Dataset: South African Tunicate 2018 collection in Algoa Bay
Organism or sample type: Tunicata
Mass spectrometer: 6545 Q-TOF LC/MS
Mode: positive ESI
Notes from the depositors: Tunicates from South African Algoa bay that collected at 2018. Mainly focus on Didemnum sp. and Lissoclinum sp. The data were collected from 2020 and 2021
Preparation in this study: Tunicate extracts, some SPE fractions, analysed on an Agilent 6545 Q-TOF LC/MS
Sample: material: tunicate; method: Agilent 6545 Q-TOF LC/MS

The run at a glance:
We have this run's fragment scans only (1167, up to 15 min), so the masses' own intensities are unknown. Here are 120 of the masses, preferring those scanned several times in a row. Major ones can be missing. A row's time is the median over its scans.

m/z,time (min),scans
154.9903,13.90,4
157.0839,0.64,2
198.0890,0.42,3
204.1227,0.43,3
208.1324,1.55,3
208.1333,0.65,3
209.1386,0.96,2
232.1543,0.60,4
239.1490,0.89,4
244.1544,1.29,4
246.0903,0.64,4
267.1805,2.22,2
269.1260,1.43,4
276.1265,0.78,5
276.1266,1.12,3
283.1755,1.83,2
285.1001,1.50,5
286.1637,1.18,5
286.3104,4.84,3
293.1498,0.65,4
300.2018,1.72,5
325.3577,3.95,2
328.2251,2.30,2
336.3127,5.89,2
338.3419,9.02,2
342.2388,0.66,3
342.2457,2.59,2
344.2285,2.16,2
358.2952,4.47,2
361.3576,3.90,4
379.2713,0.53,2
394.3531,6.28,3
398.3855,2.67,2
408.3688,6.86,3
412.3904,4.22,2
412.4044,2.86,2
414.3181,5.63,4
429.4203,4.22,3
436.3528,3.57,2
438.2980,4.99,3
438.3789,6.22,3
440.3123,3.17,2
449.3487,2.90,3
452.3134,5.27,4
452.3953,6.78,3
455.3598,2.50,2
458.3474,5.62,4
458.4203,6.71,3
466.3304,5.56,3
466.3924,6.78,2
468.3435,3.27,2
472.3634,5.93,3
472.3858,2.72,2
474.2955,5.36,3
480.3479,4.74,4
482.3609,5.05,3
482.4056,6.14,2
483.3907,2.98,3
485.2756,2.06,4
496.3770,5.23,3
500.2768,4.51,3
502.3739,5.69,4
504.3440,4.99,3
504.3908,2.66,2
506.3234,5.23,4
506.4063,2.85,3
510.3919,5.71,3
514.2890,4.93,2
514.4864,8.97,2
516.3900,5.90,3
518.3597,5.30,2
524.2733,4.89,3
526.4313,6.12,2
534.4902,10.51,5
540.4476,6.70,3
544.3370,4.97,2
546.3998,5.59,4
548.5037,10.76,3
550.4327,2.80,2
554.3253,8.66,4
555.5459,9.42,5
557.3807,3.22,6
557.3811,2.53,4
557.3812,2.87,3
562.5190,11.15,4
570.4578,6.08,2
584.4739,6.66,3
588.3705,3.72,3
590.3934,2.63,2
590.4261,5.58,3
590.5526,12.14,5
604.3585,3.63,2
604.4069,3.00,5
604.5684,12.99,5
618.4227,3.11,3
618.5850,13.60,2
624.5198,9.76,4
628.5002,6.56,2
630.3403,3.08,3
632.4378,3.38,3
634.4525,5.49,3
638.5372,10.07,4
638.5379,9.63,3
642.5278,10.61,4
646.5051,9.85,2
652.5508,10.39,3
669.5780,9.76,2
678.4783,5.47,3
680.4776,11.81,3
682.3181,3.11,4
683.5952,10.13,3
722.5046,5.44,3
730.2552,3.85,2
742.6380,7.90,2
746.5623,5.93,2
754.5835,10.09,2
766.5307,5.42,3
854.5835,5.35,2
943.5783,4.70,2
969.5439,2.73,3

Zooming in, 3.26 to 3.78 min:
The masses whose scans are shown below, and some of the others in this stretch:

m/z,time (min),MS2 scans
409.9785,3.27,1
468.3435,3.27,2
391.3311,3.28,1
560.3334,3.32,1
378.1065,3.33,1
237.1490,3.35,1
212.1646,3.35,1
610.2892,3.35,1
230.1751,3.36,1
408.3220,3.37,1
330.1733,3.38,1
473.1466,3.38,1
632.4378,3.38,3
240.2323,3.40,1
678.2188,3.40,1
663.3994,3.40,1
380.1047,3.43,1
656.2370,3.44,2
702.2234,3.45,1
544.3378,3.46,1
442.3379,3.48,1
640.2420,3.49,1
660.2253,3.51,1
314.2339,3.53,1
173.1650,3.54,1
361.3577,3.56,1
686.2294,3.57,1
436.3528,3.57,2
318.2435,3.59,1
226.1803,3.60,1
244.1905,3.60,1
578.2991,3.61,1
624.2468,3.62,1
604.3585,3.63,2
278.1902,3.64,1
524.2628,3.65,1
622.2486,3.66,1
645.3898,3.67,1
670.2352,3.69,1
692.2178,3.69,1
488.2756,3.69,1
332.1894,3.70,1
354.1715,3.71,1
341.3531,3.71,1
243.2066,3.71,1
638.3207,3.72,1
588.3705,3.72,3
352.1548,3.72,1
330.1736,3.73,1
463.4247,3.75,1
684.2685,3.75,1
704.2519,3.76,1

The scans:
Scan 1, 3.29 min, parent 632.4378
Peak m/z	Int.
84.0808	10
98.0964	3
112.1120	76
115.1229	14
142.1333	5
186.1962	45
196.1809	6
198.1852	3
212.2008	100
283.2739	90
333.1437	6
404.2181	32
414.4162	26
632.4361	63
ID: Ranked ion formulas (unconfirmed): C34H58N5O6+, score 0.10. Fragments with one fitting formula: 115.1229 C6H15N2+, 112.1120 C7H14N+, 84.0808 C5H10N+.

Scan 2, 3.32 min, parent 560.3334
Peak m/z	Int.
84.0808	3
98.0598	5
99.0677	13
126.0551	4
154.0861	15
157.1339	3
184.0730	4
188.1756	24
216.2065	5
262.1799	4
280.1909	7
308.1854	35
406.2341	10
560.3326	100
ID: Ranked ion formulas (unconfirmed): C30H46N3O7+, score 0.21. Fragments with one fitting formula: 157.1339 C8H17N2O+, 126.0551 C6H8NO2+, 84.0808 C5H10N+.

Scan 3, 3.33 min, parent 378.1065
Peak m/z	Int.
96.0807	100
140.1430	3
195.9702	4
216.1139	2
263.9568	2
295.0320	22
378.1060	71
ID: Ranked ion formulas (unconfirmed): C13H21N3O8P+, score 0.40; C11H24NO11S+, score 0.32. Fragments with one fitting formula: 96.0807 C6H10N+.

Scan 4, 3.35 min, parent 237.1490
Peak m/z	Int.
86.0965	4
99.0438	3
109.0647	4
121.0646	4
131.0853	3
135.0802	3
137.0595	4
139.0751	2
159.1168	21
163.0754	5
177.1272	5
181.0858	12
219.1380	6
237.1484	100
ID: Level 4: C14H21O3+.
Peaks: 99.0438 = C5H7O2+; 109.0647 = C7H9O+; 121.0646 = C8H9O+; 131.0853 = C10H11+; 135.0802 = C9H11O+; 137.0595 = C8H9O2+; 139.0751 = C8H11O2+; 159.1168 = C12H15+; 163.0754 = C10H11O2+; 177.1272 = C12H17O+; 181.0858 = C10H13O3+; 219.1380 = C14H19O2+; 237.1484 = precursor

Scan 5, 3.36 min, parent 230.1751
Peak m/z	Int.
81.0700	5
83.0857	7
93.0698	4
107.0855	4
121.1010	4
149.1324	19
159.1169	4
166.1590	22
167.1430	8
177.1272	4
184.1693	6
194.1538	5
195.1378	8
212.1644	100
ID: Likely formula C12H23NO3 ([M+H]+, ion C12H24NO3+). Class: Fatty Acyls.
Ranked candidates for C12H23NO3 [M+H]+: 12-amino-12-oxododecanoic acid, NC(=O)CCCCCCCCCCC(=O)O (in silico) 0.21; other 0.79
Peaks: 81.0700 = C6H9+; 83.0857 = C6H11+; 93.0698 = C7H9+; 121.1010 = C9H13+; 149.1324 = C11H17+; 166.1590 = C11H20N+; 167.1430 = C11H19O+; 177.1272 = C12H17O+; 184.1693 = C11H22NO+; 194.1538 = C12H20NO+; 195.1378 = C12H19O2+; 212.1644 = C12H22NO2+

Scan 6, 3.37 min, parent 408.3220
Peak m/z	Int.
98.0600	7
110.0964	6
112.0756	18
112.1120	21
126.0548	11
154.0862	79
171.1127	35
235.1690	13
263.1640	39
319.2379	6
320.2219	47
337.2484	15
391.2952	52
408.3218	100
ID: Likely formula C23H41N3O3 ([M+H]+, ion C23H42N3O3+).
Peaks: 98.0600 = C5H8NO+; 110.0964 = C7H12N+; 112.0756 = C6H10NO+; 112.1120 = C7H14N+; 126.0548 = C6H8NO2+; 154.0862 = C8H12NO2+; 171.1127 = C8H15N2O2+; 235.1690 = C15H23O2+; 263.1640 = C16H23O3+; 319.2379 = C19H31N2O2+; 320.2219 = C19H30NO3+; 337.2484 = C19H33N2O3+; 391.2952 = C23H39N2O3+; 408.3218 = precursor

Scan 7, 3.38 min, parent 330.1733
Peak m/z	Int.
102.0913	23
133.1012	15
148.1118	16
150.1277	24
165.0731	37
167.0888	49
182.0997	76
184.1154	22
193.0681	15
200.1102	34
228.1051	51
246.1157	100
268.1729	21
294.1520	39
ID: Likely formula C16H27NO4S ([M+H]+, ion C16H28NO4S+).
Peaks: 102.0913 = C5H12NO+; 133.1012 = C10H13+; 148.1118 = C10H14N+; 150.1277 = C10H16N+; 165.0731 = C10H13S+; 167.0888 = C10H15S+; 182.0997 = C10H16NS+; 184.1154 = C10H18NS+; 200.1102 = C10H18NOS+; 228.1051 = C11H18NO2S+; 246.1157 = C11H20NO3S+; 268.1729 = C15H26NOS+; 294.1520 = C16H24NO2S+

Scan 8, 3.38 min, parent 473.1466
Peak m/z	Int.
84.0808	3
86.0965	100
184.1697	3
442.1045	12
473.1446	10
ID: Losses from the precursor: CH5N to 442.1045. Fragments with one fitting formula: 86.0965 C5H12N+. Commonly read as 86.0965 (leucine or isoleucine immonium), though other structures fit.

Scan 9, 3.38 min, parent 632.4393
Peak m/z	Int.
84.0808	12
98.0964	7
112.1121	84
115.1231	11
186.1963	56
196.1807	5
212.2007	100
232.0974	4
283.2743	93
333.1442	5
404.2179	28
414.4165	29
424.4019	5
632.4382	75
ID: Fragments with one fitting formula: 115.1231 C6H15N2+, 112.1121 C7H14N+, 98.0964 C6H12N+, 84.0808 C5H10N+.

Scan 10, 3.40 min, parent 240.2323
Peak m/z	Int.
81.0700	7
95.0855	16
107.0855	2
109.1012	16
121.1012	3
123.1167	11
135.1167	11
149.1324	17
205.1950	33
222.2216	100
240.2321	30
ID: Ion formula C15H30NO+; adduct and structure open.
Peaks: 81.0700 = C6H9+; 95.0855 = C7H11+; 109.1012 = C8H13+; 123.1167 = C9H15+; 205.1950 = C15H25+; 222.2216 = C15H28N+; 240.2321 = precursor

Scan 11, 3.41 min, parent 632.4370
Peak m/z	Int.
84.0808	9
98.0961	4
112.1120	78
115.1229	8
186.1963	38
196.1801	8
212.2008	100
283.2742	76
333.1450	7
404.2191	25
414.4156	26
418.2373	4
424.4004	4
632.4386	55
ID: Fragments with one fitting formula: 115.1229 C6H15N2+, 112.1120 C7H14N+, 84.0808 C5H10N+.

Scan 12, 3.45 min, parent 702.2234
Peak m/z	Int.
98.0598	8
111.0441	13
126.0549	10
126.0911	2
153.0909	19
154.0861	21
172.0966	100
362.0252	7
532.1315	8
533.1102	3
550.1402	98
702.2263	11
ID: Precursor ion composition C30H40NO18+; no structure assigned.
Peaks: 111.0441 = C6H7O2+; 153.0909 = C9H13O2+; 154.0861 = C8H12NO2+; 172.0966 = C8H14NO3+; 532.1315 = C21H26NO15+; 550.1402 = C21H28NO16+; 702.2263 = precursor

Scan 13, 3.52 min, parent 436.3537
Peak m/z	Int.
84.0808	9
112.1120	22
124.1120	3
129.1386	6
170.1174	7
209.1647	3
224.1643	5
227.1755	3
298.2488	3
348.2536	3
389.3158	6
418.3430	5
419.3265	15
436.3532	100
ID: Likely formula C25H45N3O3 ([M+H]+, ion C25H46N3O3+).
Peaks: 84.0808 = C5H10N+; 112.1120 = C7H14N+; 124.1120 = C8H14N+; 129.1386 = C7H17N2+; 170.1174 = C9H16NO2+; 209.1647 = C12H21N2O+; 224.1643 = C13H22NO2+; 227.1755 = C12H23N2O2+; 298.2488 = C16H32N3O2+; 348.2536 = C21H34NO3+; 389.3158 = C24H41N2O2+; 418.3430 = C25H44N3O2+; 419.3265 = C25H43N2O3+; 436.3532 = precursor

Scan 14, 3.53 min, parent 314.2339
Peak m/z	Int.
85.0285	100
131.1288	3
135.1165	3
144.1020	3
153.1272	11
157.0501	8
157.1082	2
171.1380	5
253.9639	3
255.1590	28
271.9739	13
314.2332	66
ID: [M+H]+ of CAR 10:1, C17H31NO4 (rule-based lipid annotation).
Peaks: 85.0285 = C4H5O2+; 153.1272 = C10H17O+; 157.0501 = C7H9O4+; 171.1380 = C10H19O2+; 255.1590 = C14H23O4+; 314.2332 = precursor

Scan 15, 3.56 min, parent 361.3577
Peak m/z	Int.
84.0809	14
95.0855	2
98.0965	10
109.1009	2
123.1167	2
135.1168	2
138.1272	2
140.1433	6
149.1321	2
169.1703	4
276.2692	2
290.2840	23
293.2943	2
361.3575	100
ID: Likely formula C24H44N2 ([M+H]+, ion C24H45N2+).
Peaks: 84.0809 = C5H10N+; 95.0855 = C7H11+; 98.0965 = C6H12N+; 109.1009 = C8H13+; 123.1167 = C9H15+; 135.1168 = C10H15+; 138.1272 = C9H16N+; 140.1433 = C9H18N+; 149.1321 = C11H17+; 169.1703 = C10H21N2+; 276.2692 = C19H34N+; 290.2840 = C20H36N+; 293.2943 = C19H37N2+; 361.3575 = precursor

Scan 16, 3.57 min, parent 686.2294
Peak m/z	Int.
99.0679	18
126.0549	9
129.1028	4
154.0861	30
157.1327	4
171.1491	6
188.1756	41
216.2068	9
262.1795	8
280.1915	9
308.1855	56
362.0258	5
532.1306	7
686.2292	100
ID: Ranked ion formulas (unconfirmed): C22H44N3O19S+, score 0.17. Fragments with one fitting formula: 129.1028 C6H13N2O+, 126.0549 C6H8NO2+.

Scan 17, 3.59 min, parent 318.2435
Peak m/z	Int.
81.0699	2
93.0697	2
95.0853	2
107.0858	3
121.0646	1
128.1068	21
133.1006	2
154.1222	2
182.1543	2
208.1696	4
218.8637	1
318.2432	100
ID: Ion formula C20H32NO2+; adduct and structure open.
Peaks: 81.0699 = C6H9+; 93.0697 = C7H9+; 95.0853 = C7H11+; 107.0858 = C8H11+; 121.0646 = C8H9O+; 128.1068 = C7H14NO+; 133.1006 = C10H13+; 154.1222 = C9H16NO+; 182.1543 = C11H20NO+; 208.1696 = C13H22NO+; 318.2432 = precursor

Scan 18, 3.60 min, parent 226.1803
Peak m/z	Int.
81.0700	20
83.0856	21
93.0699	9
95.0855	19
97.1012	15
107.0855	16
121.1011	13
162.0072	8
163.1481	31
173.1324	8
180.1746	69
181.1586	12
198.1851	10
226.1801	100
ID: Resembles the [M+H-H2O]+ spectrum of Brassylic acid (O=C(O)CCCCCCCCCCCC(=O)O, m/z 227.1642); the precursor differs by +HN -O. Ion formula C13H24NO2+. The link is tentative.
Peaks: 81.0700 = C6H9+; 83.0856 = C6H11+; 93.0699 = C7H9+; 95.0855 = C7H11+; 97.1012 = C7H13+; 107.0855 = C8H11+; 121.1011 = C9H13+; 163.1481 = C12H19+; 173.1324 = C13H17+; 180.1746 = C12H22N+; 181.1586 = C12H21O+; 226.1801 = precursor

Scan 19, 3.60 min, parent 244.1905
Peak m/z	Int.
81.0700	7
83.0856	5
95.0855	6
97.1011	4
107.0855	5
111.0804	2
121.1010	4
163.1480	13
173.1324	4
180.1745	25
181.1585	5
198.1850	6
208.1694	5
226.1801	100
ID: Likely formula C13H25NO3 ([M+H]+, ion C13H26NO3+). Class: Fatty Acyls.
Ranked candidates for C13H25NO3 [M+H]+: 13-amino-13-oxotridecanoic acid, NC(=O)CCCCCCCCCCCC(=O)O (in silico) 0.21; other 0.79
Peaks: 81.0700 = C6H9+; 83.0856 = C6H11+; 95.0855 = C7H11+; 97.1011 = C7H13+; 107.0855 = C8H11+; 121.1010 = C9H13+; 163.1480 = C12H19+; 173.1324 = C13H17+; 180.1745 = C12H22N+; 181.1585 = C12H21O+; 198.1850 = C12H24NO+; 208.1694 = C13H22NO+; 226.1801 = C13H24NO2+

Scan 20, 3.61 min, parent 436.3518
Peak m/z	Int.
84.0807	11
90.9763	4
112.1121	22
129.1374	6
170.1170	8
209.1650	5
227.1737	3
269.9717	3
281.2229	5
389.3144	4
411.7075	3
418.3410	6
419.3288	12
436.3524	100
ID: Likely formula C25H45N3O3 ([M+H]+, ion C25H46N3O3+).
Peaks: 84.0807 = C5H10N+; 112.1121 = C7H14N+; 170.1170 = C9H16NO2+; 209.1650 = C12H21N2O+; 281.2229 = C16H29N2O2+; 389.3144 = C24H41N2O2+; 418.3410 = C25H44N3O2+; 419.3288 = C25H43N2O3+; 436.3524 = precursor

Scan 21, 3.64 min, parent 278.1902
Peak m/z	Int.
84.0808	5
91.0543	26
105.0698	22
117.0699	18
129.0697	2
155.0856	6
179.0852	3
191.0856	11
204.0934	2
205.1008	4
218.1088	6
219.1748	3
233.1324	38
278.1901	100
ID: [M+H]+ of Amitriptyline (C20H23N); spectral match. CN(C)CCC=C1c2ccccc2CCc2ccccc21.
Peaks: 84.0808 = C5H10N+; 91.0543 = C7H7+ benzyl/tropylium; 105.0698 = C8H9+; 117.0699 = C9H9+; 129.0697 = C10H9+; 155.0856 = C12H11+; 179.0852 = C14H11+; 191.0856 = C15H11+; 205.1008 = C16H13+ (*C=C1c2ccccc2CCc2ccccc21); 218.1088 = C17H14+•; 233.1324 = C18H17+; 278.1901 = precursor

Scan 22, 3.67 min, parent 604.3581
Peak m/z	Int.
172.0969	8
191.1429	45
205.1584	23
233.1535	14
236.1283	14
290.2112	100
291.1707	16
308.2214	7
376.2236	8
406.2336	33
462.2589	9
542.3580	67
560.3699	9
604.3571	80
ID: Ranked ion formulas (unconfirmed): C32H50N3O8+, score 0.12. Fragments with one fitting formula: 172.0969 C8H14NO3+.

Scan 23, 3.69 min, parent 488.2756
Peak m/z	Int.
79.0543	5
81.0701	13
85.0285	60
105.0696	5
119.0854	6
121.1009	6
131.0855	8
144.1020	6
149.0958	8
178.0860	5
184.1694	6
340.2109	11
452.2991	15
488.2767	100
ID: Ion formula probably C25H43ClNO6+.
Peaks: 79.0543 = C6H7+; 81.0701 = C6H9+; 85.0285 = C4H5O2+; 105.0696 = C8H9+; 119.0854 = C9H11+; 121.1009 = C9H13+; 131.0855 = C10H11+; 144.1020 = C7H14NO2+; 149.0958 = C10H13O+; 178.0860 = C10H12NO2+; 184.1694 = C11H22NO+; 340.2109 = C18H30NO5+; 452.2991 = C25H42NO6+; 488.2767 = precursor

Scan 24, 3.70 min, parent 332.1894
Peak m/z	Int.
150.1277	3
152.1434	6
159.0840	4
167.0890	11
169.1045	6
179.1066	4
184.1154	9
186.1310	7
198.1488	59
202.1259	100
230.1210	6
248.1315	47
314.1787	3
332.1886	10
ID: Likely formula C16H29NO4S ([M+H]+, ion C16H30NO4S+).
Peaks: 152.1434 = C10H18N+; 167.0890 = C10H15S+; 169.1045 = C10H17S+; 184.1154 = C10H18NS+; 186.1310 = C10H20NS+; 198.1488 = C11H20NO2+; 202.1259 = C10H20NOS+; 230.1210 = C11H20NO2S+; 248.1315 = C11H22NO3S+; 332.1886 = precursor

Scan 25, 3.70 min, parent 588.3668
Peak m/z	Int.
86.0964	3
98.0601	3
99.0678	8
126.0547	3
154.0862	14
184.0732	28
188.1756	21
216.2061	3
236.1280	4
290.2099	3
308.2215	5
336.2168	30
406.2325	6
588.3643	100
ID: Ranked ion formulas (unconfirmed): C32H50N3O7+, score 0.17. Fragments with one fitting formula: 98.0601 C5H8NO+, 86.0964 C5H12N+.

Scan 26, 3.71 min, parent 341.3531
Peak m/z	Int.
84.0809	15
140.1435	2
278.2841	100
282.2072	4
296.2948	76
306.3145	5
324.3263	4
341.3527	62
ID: Ion formula C21H45N2O+; adduct and structure open.
Peaks: 84.0809 = C5H10N+; 278.2841 = C19H36N+; 296.2948 = C19H38NO+; 306.3145 = C21H40N+; 324.3263 = C21H42NO+; 341.3527 = precursor

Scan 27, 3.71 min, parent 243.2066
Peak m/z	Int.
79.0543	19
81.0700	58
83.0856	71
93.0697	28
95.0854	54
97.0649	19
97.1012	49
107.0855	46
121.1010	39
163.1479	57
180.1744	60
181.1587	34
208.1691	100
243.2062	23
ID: Ion formula C13H27N2O2+; adduct and structure open.
Ranked candidates for C13H23NO2 [M+NH4]+: 12-cyanododecanoic acid, N#CCCCCCCCCCCCC(=O)O 0.32; other 0.68
Peaks: 79.0543 = C6H7+; 81.0700 = C6H9+; 83.0856 = C6H11+; 93.0697 = C7H9+; 95.0854 = C7H11+; 97.0649 = C6H9O+; 97.1012 = C7H13+; 107.0855 = C8H11+; 121.1010 = C9H13+; 163.1479 = C12H19+; 180.1744 = C12H22N+; 181.1587 = C12H21O+; 208.1691 = C13H22NO+; 243.2062 = precursor

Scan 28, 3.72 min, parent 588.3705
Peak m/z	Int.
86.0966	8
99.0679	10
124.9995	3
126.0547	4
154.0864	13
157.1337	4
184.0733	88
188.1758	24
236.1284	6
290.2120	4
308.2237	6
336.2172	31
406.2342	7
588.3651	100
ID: Fragments with one fitting formula: 154.0864 C8H12NO2+, 86.0966 C5H12N+.

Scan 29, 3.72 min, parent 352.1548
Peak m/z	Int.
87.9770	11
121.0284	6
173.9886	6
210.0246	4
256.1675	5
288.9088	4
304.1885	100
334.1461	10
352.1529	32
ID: Likely formula C16H27NO4S ([M+Na]+, ion C16H27NNaO4S+). This ion alone may not settle the call.
Peaks: 121.0284 = C7H5O2+; 256.1675 = C15H23NNaO+; 304.1885 = C16H27NNaO3+; 334.1461 = C16H25NNaO3S+; 352.1529 = precursor

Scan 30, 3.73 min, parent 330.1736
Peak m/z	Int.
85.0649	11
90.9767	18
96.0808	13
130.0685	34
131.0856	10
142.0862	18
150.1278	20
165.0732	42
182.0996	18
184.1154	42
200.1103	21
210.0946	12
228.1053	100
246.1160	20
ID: Elutes with scan 29, and together they fit one molecule, C16H27NO4S, as [M+Na]+ there and [M+H]+ here. So this ion is probably C16H28NO4S+.
Peaks: 85.0649 = C5H9O+; 96.0808 = C6H10N+; 130.0685 = C6H12NS+; 131.0856 = C10H11+; 142.0862 = C7H12NO2+; 150.1278 = C10H16N+; 165.0732 = C10H13S+; 182.0996 = C10H16NS+; 184.1154 = C10H18NS+; 200.1103 = C10H18NOS+; 210.0946 = C11H16NOS+; 228.1053 = C11H18NO2S+; 246.1160 = C11H20NO3S+

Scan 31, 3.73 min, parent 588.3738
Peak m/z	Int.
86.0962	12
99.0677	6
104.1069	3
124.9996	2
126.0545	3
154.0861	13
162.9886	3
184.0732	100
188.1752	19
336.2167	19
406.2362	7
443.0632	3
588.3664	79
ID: Fragments with one fitting formula: 86.0962 C5H12N+.

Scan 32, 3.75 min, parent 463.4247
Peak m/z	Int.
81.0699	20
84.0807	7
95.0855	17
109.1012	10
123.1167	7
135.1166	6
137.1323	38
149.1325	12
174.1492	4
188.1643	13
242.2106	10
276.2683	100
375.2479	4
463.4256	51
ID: Likely formula C29H54N2O2 ([M+H]+, ion C29H55N2O2+).
Peaks: 81.0699 = C6H9+; 84.0807 = C5H10N+; 95.0855 = C7H11+; 109.1012 = C8H13+; 123.1167 = C9H15+; 135.1166 = C10H15+; 137.1323 = C10H17+; 149.1325 = C11H17+; 174.1492 = C9H20NO2+; 188.1643 = C10H22NO2+; 242.2106 = C14H28NO2+; 276.2683 = C19H34N+; 463.4256 = precursor

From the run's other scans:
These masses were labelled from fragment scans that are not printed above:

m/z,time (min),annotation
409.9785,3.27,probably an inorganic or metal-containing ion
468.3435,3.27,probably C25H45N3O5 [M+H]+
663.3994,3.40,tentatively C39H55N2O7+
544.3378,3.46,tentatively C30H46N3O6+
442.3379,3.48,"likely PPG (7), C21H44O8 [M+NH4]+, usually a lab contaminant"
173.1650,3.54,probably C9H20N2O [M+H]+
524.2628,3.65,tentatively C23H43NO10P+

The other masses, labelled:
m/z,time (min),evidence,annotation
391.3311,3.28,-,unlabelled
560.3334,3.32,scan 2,unlabelled
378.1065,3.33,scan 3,unlabelled
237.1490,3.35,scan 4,C14H21O3+
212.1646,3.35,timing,probably [M+H-H2O]+ of the molecule that gives 230.1751 (C12H23NO3)
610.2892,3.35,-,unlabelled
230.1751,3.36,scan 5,probably C12H23NO3 [M+H]+
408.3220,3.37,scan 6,probably C23H41N3O3 [M+H]+
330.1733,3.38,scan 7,probably C16H27NO4S [M+H]+
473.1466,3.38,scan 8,unlabelled
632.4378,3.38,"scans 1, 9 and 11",unlabelled
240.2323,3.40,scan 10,C15H30NO+
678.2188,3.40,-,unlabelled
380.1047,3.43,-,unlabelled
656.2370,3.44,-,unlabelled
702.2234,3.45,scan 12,C30H40NO18+
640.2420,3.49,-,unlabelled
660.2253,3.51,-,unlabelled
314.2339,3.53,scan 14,"CAR 10:1, C17H31NO4 [M+H]+"
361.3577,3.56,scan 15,probably C24H44N2 [M+H]+
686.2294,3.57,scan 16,unlabelled
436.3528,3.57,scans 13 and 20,probably C25H45N3O3 [M+H]+
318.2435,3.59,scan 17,C20H32NO2+
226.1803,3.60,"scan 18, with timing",probably [M+H-H2O]+ of the molecule that gives 244.1905 (C13H25NO3)
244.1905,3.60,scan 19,probably C13H25NO3 [M+H]+
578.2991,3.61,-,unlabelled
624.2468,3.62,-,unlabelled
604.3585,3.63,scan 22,unlabelled
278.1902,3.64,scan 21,"putatively Amitriptyline, C20H23N [M+H]+"
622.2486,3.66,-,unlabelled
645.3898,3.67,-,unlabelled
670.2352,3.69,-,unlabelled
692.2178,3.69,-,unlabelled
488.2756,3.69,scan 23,tentatively C25H43ClNO6+
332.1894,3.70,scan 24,probably C16H29NO4S [M+H]+
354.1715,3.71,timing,probably [M+Na]+ of the molecule that gives 332.1894 (C16H29NO4S)
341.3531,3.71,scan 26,C21H45N2O+
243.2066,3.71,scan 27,C13H27N2O2+
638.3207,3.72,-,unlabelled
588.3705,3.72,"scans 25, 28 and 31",unlabelled
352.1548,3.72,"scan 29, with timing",probably [M+Na]+ of the molecule that gives 330.1736 (C16H27NO4S)
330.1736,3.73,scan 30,probably C16H27NO4S [M+H]+
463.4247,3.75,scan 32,probably C29H54N2O2 [M+H]+
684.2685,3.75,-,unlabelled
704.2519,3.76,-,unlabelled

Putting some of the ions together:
- At 3.36 min, 2 masses probably come from one molecule, C12H23NO3: 230.1751 [M+H]+ and 212.1646 [M+H-H2O]+.
- At 3.60 min, 2 masses probably come from one molecule, C13H25NO3: 244.1905 [M+H]+ and 226.1803 [M+H-H2O]+.
- At 3.70 min, 2 masses probably come from one molecule, C16H29NO4S: 332.1894 [M+H]+ and 354.1715 [M+Na]+.
- At 3.73 min, 2 masses probably come from one molecule, C16H27NO4S: 330.1736 [M+H]+ and 352.1548 [M+Na]+.